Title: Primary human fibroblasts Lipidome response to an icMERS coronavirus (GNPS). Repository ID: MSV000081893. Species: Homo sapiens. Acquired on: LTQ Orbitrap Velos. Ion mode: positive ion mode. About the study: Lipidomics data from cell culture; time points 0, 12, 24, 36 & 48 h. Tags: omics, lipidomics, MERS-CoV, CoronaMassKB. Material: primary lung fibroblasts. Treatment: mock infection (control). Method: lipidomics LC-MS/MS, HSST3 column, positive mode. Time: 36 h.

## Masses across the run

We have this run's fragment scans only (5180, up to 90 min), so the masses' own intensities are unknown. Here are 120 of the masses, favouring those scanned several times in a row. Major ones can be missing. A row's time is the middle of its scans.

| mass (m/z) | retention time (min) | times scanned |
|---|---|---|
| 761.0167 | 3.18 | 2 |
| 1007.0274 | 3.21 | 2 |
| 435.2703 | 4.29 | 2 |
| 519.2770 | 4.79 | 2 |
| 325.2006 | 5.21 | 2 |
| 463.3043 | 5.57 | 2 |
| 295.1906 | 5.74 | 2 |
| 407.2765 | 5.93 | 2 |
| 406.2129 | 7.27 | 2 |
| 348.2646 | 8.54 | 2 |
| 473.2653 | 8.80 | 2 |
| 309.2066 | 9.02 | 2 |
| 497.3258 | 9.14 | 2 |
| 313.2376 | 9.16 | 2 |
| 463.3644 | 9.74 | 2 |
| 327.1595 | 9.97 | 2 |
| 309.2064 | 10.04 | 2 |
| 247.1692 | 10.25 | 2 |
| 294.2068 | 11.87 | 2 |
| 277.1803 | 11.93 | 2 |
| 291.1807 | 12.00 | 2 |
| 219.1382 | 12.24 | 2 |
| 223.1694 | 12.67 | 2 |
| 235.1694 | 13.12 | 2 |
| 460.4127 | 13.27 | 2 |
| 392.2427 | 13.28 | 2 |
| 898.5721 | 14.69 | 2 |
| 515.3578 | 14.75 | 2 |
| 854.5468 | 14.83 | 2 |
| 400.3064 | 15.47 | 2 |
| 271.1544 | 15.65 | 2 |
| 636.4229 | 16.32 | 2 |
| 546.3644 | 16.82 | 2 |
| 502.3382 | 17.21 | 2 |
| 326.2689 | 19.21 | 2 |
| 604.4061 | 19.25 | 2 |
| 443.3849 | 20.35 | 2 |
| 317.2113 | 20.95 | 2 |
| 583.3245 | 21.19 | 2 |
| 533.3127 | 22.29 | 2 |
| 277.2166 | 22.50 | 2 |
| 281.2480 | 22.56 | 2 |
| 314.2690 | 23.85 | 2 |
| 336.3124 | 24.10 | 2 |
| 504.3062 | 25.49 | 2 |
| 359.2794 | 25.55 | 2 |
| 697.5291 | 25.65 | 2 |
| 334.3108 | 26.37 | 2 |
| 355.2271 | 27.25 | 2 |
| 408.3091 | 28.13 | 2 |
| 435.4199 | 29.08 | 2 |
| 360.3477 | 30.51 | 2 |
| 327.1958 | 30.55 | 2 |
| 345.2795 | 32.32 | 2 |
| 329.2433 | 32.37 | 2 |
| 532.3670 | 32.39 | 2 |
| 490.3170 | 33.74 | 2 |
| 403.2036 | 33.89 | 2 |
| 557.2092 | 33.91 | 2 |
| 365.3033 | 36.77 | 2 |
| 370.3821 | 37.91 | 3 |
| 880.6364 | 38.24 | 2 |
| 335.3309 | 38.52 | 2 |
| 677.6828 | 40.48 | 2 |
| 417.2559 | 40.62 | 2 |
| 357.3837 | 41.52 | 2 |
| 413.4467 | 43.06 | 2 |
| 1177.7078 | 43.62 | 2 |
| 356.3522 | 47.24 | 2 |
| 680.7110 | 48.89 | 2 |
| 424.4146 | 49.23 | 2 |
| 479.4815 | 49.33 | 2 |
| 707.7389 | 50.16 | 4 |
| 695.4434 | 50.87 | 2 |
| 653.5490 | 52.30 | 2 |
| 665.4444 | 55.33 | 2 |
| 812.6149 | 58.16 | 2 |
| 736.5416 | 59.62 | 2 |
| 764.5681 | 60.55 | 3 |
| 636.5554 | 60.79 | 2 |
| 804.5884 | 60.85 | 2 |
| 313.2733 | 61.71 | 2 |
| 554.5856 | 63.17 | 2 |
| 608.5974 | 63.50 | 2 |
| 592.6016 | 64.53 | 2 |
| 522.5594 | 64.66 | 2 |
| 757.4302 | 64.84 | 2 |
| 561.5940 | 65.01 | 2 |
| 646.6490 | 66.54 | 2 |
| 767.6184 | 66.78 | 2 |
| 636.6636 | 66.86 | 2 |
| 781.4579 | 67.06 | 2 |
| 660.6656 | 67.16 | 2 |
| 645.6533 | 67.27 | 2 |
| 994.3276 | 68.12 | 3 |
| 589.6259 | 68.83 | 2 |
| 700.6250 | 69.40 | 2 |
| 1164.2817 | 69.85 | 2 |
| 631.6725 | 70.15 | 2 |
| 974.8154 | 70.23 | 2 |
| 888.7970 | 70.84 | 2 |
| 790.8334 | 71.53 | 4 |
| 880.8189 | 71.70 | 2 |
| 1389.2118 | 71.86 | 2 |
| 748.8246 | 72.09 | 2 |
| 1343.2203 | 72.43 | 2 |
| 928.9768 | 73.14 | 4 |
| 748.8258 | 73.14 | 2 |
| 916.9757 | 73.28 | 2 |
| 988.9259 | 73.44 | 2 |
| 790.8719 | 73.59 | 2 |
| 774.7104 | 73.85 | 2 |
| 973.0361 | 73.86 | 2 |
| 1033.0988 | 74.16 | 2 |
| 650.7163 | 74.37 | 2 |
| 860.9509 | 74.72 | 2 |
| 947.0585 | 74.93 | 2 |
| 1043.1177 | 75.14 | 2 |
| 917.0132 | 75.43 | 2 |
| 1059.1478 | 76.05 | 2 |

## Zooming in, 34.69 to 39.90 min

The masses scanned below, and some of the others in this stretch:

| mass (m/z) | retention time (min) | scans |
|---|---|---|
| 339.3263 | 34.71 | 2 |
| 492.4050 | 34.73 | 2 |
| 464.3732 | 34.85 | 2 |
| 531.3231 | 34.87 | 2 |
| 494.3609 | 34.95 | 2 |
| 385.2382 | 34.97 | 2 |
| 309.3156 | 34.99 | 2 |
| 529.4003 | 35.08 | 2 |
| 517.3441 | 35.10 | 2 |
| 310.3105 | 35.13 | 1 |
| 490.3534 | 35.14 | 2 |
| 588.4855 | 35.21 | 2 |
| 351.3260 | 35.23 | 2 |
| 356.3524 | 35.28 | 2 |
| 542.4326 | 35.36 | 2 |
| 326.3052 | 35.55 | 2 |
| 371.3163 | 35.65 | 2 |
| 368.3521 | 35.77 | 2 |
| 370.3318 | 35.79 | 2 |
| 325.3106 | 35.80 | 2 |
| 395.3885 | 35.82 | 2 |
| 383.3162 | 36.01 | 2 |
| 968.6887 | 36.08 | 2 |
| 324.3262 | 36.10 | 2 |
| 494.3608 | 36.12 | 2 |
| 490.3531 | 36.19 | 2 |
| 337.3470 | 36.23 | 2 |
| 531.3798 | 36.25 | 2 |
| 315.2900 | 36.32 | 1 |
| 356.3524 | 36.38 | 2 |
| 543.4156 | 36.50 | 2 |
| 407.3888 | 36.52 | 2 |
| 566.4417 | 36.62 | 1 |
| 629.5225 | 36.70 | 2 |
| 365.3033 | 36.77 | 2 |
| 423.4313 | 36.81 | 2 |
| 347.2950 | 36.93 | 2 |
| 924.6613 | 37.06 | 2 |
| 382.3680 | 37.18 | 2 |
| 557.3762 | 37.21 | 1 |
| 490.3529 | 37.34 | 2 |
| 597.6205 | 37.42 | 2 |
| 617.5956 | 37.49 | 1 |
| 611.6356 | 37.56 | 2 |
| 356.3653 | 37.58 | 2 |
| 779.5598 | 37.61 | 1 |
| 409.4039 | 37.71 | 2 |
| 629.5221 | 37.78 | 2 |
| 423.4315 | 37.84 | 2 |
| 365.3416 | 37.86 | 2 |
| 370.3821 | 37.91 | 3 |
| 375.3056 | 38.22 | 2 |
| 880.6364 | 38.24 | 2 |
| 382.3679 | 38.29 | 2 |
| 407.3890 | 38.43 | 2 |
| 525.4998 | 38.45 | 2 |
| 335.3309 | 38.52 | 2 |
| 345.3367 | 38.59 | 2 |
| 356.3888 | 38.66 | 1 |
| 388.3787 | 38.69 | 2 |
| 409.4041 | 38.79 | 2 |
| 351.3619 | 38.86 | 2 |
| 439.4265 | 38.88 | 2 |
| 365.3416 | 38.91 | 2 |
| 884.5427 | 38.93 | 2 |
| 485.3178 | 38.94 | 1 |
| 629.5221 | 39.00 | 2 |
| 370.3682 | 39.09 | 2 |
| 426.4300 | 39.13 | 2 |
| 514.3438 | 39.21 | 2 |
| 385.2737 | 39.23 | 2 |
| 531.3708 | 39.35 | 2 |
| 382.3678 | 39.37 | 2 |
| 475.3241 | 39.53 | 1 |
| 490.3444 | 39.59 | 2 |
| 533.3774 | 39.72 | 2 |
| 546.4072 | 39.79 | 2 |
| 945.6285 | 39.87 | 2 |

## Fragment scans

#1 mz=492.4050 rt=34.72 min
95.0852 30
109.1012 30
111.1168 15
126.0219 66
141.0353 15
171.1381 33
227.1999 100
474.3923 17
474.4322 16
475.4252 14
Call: Ion formula probably C30H54NO4+. This spectrum alone may not be enough to confirm it.
Candidates for C30H50O4 [M+NH4]+, with the chance of each: eichlerianic acid, C=C(C)C1CCC2(C)C(CCC3C(C4(C)CCC(C(C)(C)O)O4)CCC32C)C1(C)CCC(=O)O 0.18; something else 0.82
Peak formulas, by exact mass: 95.0852 C7H11+; 109.1012 C8H13+; 111.1168 C8H15+; 171.1381 C10H19O2+; 227.1999 C14H27O2+; 474.3923 C30H52NO3+ loss of H2O

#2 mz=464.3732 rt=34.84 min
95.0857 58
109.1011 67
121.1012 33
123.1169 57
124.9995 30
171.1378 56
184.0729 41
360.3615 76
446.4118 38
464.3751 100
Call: Candidate ion formulas, none certain: C28H50NO4+ 0.59. Top candidate: [M+H]+ of C28H49NO4. If C28H50NO4+: assigned product ions: 360.3615 C25H46N+, 171.1378 C10H19O2+, 123.1169 C9H15+, 121.1012 C9H13+, 109.1011 C8H13+, 95.0857 C7H11+.

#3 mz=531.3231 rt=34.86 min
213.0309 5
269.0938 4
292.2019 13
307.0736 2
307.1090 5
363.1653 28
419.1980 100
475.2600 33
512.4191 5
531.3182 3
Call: Ion formula probably C31H48O5P+.
Peak formulas, by exact mass: 213.0309 C9H10O4P+; 307.1090 C16H20O4P+; 419.1980 C23H32O5P+; 475.2600 C27H40O5P+ loss of C4H8; 531.3182 C31H48O5P+ precursor

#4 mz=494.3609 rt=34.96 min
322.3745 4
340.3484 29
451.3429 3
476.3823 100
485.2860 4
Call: Composition C25H53NO6P+; not identified further. A better scan would help confirm this. Some main peaks are unassigned, so the spectrum may be mixed.

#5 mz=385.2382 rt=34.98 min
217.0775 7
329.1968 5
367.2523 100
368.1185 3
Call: Composition C24H33O4+; not identified further. A better scan would help confirm this. Some main peaks are unassigned, so the spectrum may be mixed.

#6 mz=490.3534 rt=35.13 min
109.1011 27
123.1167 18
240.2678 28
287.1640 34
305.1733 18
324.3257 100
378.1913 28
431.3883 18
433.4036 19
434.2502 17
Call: Candidate ion formulas, none certain: C29H48NO5+ 0.38. Fragments with one fitting formula: 123.1167 C9H15+, 109.1011 C8H13+.

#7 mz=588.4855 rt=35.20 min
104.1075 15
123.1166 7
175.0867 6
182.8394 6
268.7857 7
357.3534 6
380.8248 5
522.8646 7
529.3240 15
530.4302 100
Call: Fragments with one fitting formula: 123.1166 C9H15+, 104.1075 C5H14NO+.

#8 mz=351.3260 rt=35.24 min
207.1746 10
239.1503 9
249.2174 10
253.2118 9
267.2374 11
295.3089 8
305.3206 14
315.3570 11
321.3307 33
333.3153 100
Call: Ion formula probably C23H43O2+.
Peak formulas, by exact mass: 207.1746 C14H23O+; 305.3206 C22H41+ loss of CH2O2; 333.3153 C23H41O+ loss of H2O

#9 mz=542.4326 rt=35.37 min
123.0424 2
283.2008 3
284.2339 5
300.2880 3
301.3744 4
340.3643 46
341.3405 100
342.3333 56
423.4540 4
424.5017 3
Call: Ion formula probably C31H58NO6+. The selected precursor is its M+2 isotope peak.

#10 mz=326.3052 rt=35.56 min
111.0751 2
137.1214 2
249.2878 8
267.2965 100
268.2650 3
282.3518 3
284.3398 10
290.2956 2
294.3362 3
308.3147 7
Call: Composition C20H40NO2+; not identified further. Some main peaks are unassigned, so the spectrum may be mixed.

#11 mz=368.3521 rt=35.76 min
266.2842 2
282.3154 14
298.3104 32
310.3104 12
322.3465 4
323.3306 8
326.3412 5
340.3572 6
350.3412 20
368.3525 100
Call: Formula C23H45NO2 ([M+H]+), rings plus double bonds: 2. No structure assigned.
Peak formulas, by exact mass: 266.2842 C18H36N+; 282.3154 C19H40N+ loss of C4H6O2; 298.3104 C19H40NO+ loss of C4H6O; 310.3104 C20H40NO+ loss of C3H6O; 322.3465 C22H44N+ loss of CH2O2; 323.3306 C22H43O+ loss of CH3NO; 326.3412 C21H44NO+ loss of C2H2O; 340.3572 C22H46NO+ loss of CO; 350.3412 C23H44NO+ loss of H2O; 368.3525 C23H46NO2+ precursor

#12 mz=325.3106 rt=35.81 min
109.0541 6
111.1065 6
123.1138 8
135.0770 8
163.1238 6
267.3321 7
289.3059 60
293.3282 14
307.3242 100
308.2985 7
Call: Composition C21H41O2+; not identified further. A better scan would help confirm this.

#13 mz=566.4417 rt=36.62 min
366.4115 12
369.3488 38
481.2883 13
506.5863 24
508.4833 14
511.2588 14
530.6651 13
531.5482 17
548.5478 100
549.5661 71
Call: Ion formula probably C33H60NO6+. Some main peaks are unassigned, so the spectrum may be mixed.

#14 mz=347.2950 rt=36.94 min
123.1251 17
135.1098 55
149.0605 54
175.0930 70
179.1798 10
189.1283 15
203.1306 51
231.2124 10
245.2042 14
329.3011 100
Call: Composition C23H39O2+; not identified further. A better scan would help confirm this. Some main peaks are unassigned, so the spectrum may be mixed.

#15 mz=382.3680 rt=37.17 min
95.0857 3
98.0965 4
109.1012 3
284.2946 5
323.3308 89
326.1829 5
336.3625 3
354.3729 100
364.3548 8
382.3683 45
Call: Ion C24H48NO2+, likely [M+H]+ of C24H47NO2; structure open.
Peak formulas, by exact mass: 284.2946 C18H38NO+ loss of C6H10O; 323.3308 C22H43O+ loss of C2H5NO; 354.3729 C23H48NO+ loss of CO; 364.3548 C24H46NO+ loss of H2O; 382.3683 C24H48NO2+ precursor

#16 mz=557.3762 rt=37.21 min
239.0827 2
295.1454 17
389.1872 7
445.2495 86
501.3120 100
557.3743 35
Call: Candidate ion formulas, none certain: C34H54O4P+ 0.14. Neutral losses: C4H8 to 501.3120.

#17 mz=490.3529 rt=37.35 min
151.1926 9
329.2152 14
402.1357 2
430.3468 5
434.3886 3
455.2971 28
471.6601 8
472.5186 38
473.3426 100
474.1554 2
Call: Ion formula probably C29H48NO5+. Some main peaks are unassigned, so the spectrum may be mixed.

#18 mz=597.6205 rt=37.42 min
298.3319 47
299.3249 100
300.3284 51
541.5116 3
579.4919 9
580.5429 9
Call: Ion formula probably C38H79N2O2+. The selected precursor is its M+2 isotope peak.

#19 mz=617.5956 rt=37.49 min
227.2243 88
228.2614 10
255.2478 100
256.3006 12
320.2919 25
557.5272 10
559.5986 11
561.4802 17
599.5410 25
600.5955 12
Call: Ion formula probably C38H78N2NaO2+. Another ion of the same compound would help confirm this.

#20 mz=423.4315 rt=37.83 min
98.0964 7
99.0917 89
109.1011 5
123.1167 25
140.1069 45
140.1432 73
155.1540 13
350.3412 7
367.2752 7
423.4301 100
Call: Ion C27H55N2O+, likely [M+H]+ of C27H54N2O; structure open.
Candidates for C27H54N2O [M+H]+, with the chance of each: N-(2,2,6,6-tetramethylpiperidin-4-yl)octadecanamide, CCCCCCCCCCCCCCCCCC(=O)NC1CC(C)(C)NC(C)(C)C1 0.38; something else 0.62
Peak formulas, by exact mass: 98.0964 C6H12N+; 99.0917 C5H11N2+; 109.1011 C8H13+; 123.1167 C9H15+; 140.1069 C8H14NO+; 140.1432 C9H18N+; 155.1540 C9H19N2+; 350.3412 C23H44NO+ loss of C4H11N; 423.4301 C27H55N2O+ precursor

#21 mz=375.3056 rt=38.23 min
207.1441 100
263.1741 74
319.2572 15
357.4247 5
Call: Ion formula probably C28H39+. A better scan would help confirm this. Some main peaks are unassigned, so the spectrum may be mixed.

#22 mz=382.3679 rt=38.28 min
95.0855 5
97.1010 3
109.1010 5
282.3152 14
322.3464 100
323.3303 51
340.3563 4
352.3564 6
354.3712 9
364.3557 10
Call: Ion C24H48NO2+, likely [M+H]+ of C24H47NO2; structure open.
Peak formulas, by exact mass: 95.0855 C7H11+; 109.1010 C8H13+; 282.3152 C19H40N+; 322.3464 C22H44N+ loss of C2H4O2; 323.3303 C22H43O+ loss of C2H5NO; 352.3564 C23H46NO+ loss of CH2O; 354.3712 C23H48NO+ loss of CO; 364.3557 C24H46NO+ loss of H2O

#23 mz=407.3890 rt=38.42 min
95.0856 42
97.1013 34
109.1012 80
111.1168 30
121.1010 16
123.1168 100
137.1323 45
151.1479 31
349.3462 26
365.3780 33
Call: Ion C27H51O2+, likely [M+H]+ of C27H50O2; structure open.
Peak formulas, by exact mass: 95.0856 C7H11+; 97.1013 C7H13+; 109.1012 C8H13+; 111.1168 C8H15+; 121.1010 C9H13+; 123.1168 C9H15+; 137.1323 C10H17+; 151.1479 C11H19+; 349.3462 C24H45O+ loss of C3H6O; 365.3780 C25H49O+ loss of C2H2O

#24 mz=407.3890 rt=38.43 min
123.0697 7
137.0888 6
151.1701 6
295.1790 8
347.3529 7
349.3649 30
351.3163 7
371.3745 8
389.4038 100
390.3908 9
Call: Composition C27H51O2+; not identified further. A better scan would help confirm this. Some main peaks are unassigned, so the spectrum may be mixed.

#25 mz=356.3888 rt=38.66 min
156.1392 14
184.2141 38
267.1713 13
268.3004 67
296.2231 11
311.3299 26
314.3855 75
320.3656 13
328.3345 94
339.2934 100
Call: Neutral losses: C2H7N to 311.3299. Fragments with one fitting formula: 156.1392 C9H18NO+.

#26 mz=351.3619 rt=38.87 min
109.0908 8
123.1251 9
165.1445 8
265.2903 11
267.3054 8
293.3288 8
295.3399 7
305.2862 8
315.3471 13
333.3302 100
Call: Ion formula probably C24H47O+. A better scan would help confirm this. Some main peaks are unassigned, so the spectrum may be mixed.

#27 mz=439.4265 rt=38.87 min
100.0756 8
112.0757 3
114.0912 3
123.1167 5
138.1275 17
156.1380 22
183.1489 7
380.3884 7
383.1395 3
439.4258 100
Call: Candidate ion formulas, none certain: C27H55N2O2+ 0.16. Fragments with one fitting formula: 138.1275 C9H16N+, 123.1167 C9H15+.

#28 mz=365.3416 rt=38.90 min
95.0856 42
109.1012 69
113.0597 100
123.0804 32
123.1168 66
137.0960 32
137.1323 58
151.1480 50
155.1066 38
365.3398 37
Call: Composition C24H45O2+; not identified further.
Peak formulas, by exact mass: 95.0856 C7H11+; 109.1012 C8H13+; 113.0597 C6H9O2+; 123.0804 C8H11O+; 123.1168 C9H15+; 137.0960 C9H13O+; 137.1323 C10H17+; 151.1480 C11H19+; 155.1066 C9H15O2+; 365.3398 C24H45O2+ precursor

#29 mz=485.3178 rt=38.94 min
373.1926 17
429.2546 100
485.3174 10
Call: Ion formula probably C30H46O3P+. Class: Benzene and substituted derivatives.
Peak formulas, by exact mass: 373.1926 C22H30O3P+; 429.2546 C26H38O3P+ loss of C4H8; 485.3174 C30H46O3P+ precursor

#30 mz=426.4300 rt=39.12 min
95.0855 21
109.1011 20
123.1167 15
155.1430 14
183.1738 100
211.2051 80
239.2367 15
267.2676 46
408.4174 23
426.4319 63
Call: Composition C27H56NO2+; not identified further.
Peak formulas, by exact mass: 95.0855 C7H11+; 109.1011 C8H13+; 123.1167 C9H15+; 155.1430 C10H19O+; 183.1738 C12H23O+; 211.2051 C14H27O+; 239.2367 C16H31O+; 267.2676 C18H35O+; 408.4174 C27H54NO+ loss of H2O; 426.4319 C27H56NO2+ precursor

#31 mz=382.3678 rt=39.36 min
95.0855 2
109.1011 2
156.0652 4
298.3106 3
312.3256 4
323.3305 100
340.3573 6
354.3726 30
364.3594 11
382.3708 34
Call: Ion C24H48NO2+, likely [M+H]+ of C24H47NO2; structure open.
Peak formulas, by exact mass: 323.3305 C22H43O+ loss of C2H5NO; 340.3573 C22H46NO+ loss of C2H2O; 354.3726 C23H48NO+ loss of CO; 364.3594 C24H46NO+ loss of H2O; 382.3708 C24H48NO2+ precursor

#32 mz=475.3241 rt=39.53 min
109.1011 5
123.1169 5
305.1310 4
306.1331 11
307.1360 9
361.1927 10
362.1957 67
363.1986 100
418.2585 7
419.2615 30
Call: Candidate ion formulas, none certain: C25H47O8+ 0.18. Neutral losses: C4H8 to 419.2615. Fragments with one fitting formula: 123.1169 C9H15+, 109.1011 C8H13+.

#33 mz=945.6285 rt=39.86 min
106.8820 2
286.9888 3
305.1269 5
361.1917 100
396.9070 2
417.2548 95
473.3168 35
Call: Ion formula probably C58H91O6P2+. Class: Benzene and substituted derivatives.
Candidates for C29H45O3P [2M+H]+, with the chance of each: bis(2,4-ditert-butylphenyl) methyl phosphite, COP(Oc1ccc(C(C)(C)C)cc1C(C)(C)C)Oc1ccc(C(C)(C)C)cc1C(C)(C)C 0.29; CC(C)(C)c1ccc(OP(C)(=O)Oc2ccc(C(C)(C)C)cc2C(C)(C)C)c(C(C)(C)C)c1 0.11; something else 0.60
Peak formulas, by exact mass: 305.1269 C10H27O6P2+

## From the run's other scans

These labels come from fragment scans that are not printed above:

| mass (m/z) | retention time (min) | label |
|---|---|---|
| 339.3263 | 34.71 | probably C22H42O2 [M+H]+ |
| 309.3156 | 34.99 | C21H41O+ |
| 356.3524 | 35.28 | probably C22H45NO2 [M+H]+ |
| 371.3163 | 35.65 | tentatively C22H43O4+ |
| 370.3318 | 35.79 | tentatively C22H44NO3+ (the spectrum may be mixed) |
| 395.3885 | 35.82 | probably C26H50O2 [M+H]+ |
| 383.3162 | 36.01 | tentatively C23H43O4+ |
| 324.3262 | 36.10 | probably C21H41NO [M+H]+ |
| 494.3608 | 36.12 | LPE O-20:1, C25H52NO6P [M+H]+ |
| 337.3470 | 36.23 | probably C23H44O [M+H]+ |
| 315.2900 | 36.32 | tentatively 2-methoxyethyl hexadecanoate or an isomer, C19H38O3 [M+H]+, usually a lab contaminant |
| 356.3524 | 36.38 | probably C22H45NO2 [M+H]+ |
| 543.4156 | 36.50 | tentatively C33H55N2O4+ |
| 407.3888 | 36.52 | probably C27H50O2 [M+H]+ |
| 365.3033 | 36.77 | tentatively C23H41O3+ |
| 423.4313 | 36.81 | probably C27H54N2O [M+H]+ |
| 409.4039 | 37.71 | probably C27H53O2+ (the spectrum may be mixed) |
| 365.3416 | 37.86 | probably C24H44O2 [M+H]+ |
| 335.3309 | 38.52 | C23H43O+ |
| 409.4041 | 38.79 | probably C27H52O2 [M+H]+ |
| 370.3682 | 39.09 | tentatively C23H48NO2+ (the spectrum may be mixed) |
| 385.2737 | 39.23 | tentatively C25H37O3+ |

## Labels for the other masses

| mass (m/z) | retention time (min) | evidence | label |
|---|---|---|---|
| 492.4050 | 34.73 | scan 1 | tentatively C30H54NO4+ |
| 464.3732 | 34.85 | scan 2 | unassigned |
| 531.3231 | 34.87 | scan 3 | tentatively C31H48O5P+ |
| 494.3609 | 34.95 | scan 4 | probably C25H53NO6P+ (the spectrum may be mixed) |
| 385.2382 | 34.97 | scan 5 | probably C24H33O4+ (the spectrum may be mixed) |
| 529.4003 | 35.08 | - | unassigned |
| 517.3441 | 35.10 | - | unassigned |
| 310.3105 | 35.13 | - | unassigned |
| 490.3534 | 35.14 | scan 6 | unassigned |
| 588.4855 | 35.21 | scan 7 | unassigned |
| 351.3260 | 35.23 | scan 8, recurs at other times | tentatively C23H43O2+ (perhaps background, or a peak's tail) |
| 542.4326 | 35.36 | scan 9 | perhaps an isotope peak of C31H58NO6+ |
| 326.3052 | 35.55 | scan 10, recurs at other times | probably C20H40NO2+ (the spectrum may be mixed) (perhaps background, or a peak's tail) |
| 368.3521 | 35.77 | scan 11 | probably C23H45NO2 [M+H]+ |
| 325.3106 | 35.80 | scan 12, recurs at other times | probably C21H41O2+ (perhaps background, or a peak's tail) |
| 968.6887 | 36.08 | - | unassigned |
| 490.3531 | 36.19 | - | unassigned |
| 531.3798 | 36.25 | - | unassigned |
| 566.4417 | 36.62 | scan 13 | tentatively C33H60NO6+ (the spectrum may be mixed) |
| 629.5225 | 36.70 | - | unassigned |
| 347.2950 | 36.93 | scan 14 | probably C23H39O2+ (the spectrum may be mixed) |
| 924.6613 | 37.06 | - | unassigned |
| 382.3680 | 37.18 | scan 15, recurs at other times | probably C24H47NO2 [M+H]+ (perhaps background, or a peak's tail) |
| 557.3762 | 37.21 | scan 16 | unassigned |
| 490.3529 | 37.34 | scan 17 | tentatively C29H48NO5+ (the spectrum may be mixed) |
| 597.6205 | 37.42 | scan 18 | perhaps an isotope peak of C38H79N2O2+ |
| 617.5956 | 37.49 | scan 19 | tentatively C38H78N2NaO2+ |
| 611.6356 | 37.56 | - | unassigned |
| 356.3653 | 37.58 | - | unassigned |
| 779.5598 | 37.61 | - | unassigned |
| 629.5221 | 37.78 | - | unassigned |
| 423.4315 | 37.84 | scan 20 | probably C27H54N2O [M+H]+ |
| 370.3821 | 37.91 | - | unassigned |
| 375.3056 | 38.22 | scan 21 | tentatively C28H39+ (the spectrum may be mixed) |
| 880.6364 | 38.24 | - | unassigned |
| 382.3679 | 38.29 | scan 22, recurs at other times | probably C24H47NO2 [M+H]+ (perhaps background, or a peak's tail) |
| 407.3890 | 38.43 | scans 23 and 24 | probably C27H50O2 [M+H]+ |
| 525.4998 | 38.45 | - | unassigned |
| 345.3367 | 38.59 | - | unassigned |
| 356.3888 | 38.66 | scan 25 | unassigned |
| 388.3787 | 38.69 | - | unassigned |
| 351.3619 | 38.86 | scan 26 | tentatively C24H47O+ (the spectrum may be mixed) |
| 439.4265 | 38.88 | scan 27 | unassigned |
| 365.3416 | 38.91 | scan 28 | C24H45O2+ |
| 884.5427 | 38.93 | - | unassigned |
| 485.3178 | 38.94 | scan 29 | tentatively C30H46O3P+ |
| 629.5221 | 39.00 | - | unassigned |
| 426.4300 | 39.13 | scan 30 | C27H56NO2+ |
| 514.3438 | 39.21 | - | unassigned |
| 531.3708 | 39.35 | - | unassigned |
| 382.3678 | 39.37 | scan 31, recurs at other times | probably C24H47NO2 [M+H]+ (perhaps background, or a peak's tail) |
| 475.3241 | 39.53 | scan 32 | unassigned |
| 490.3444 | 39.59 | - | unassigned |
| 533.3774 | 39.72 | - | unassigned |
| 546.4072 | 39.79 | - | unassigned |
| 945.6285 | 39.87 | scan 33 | tentatively C58H91O6P2+ |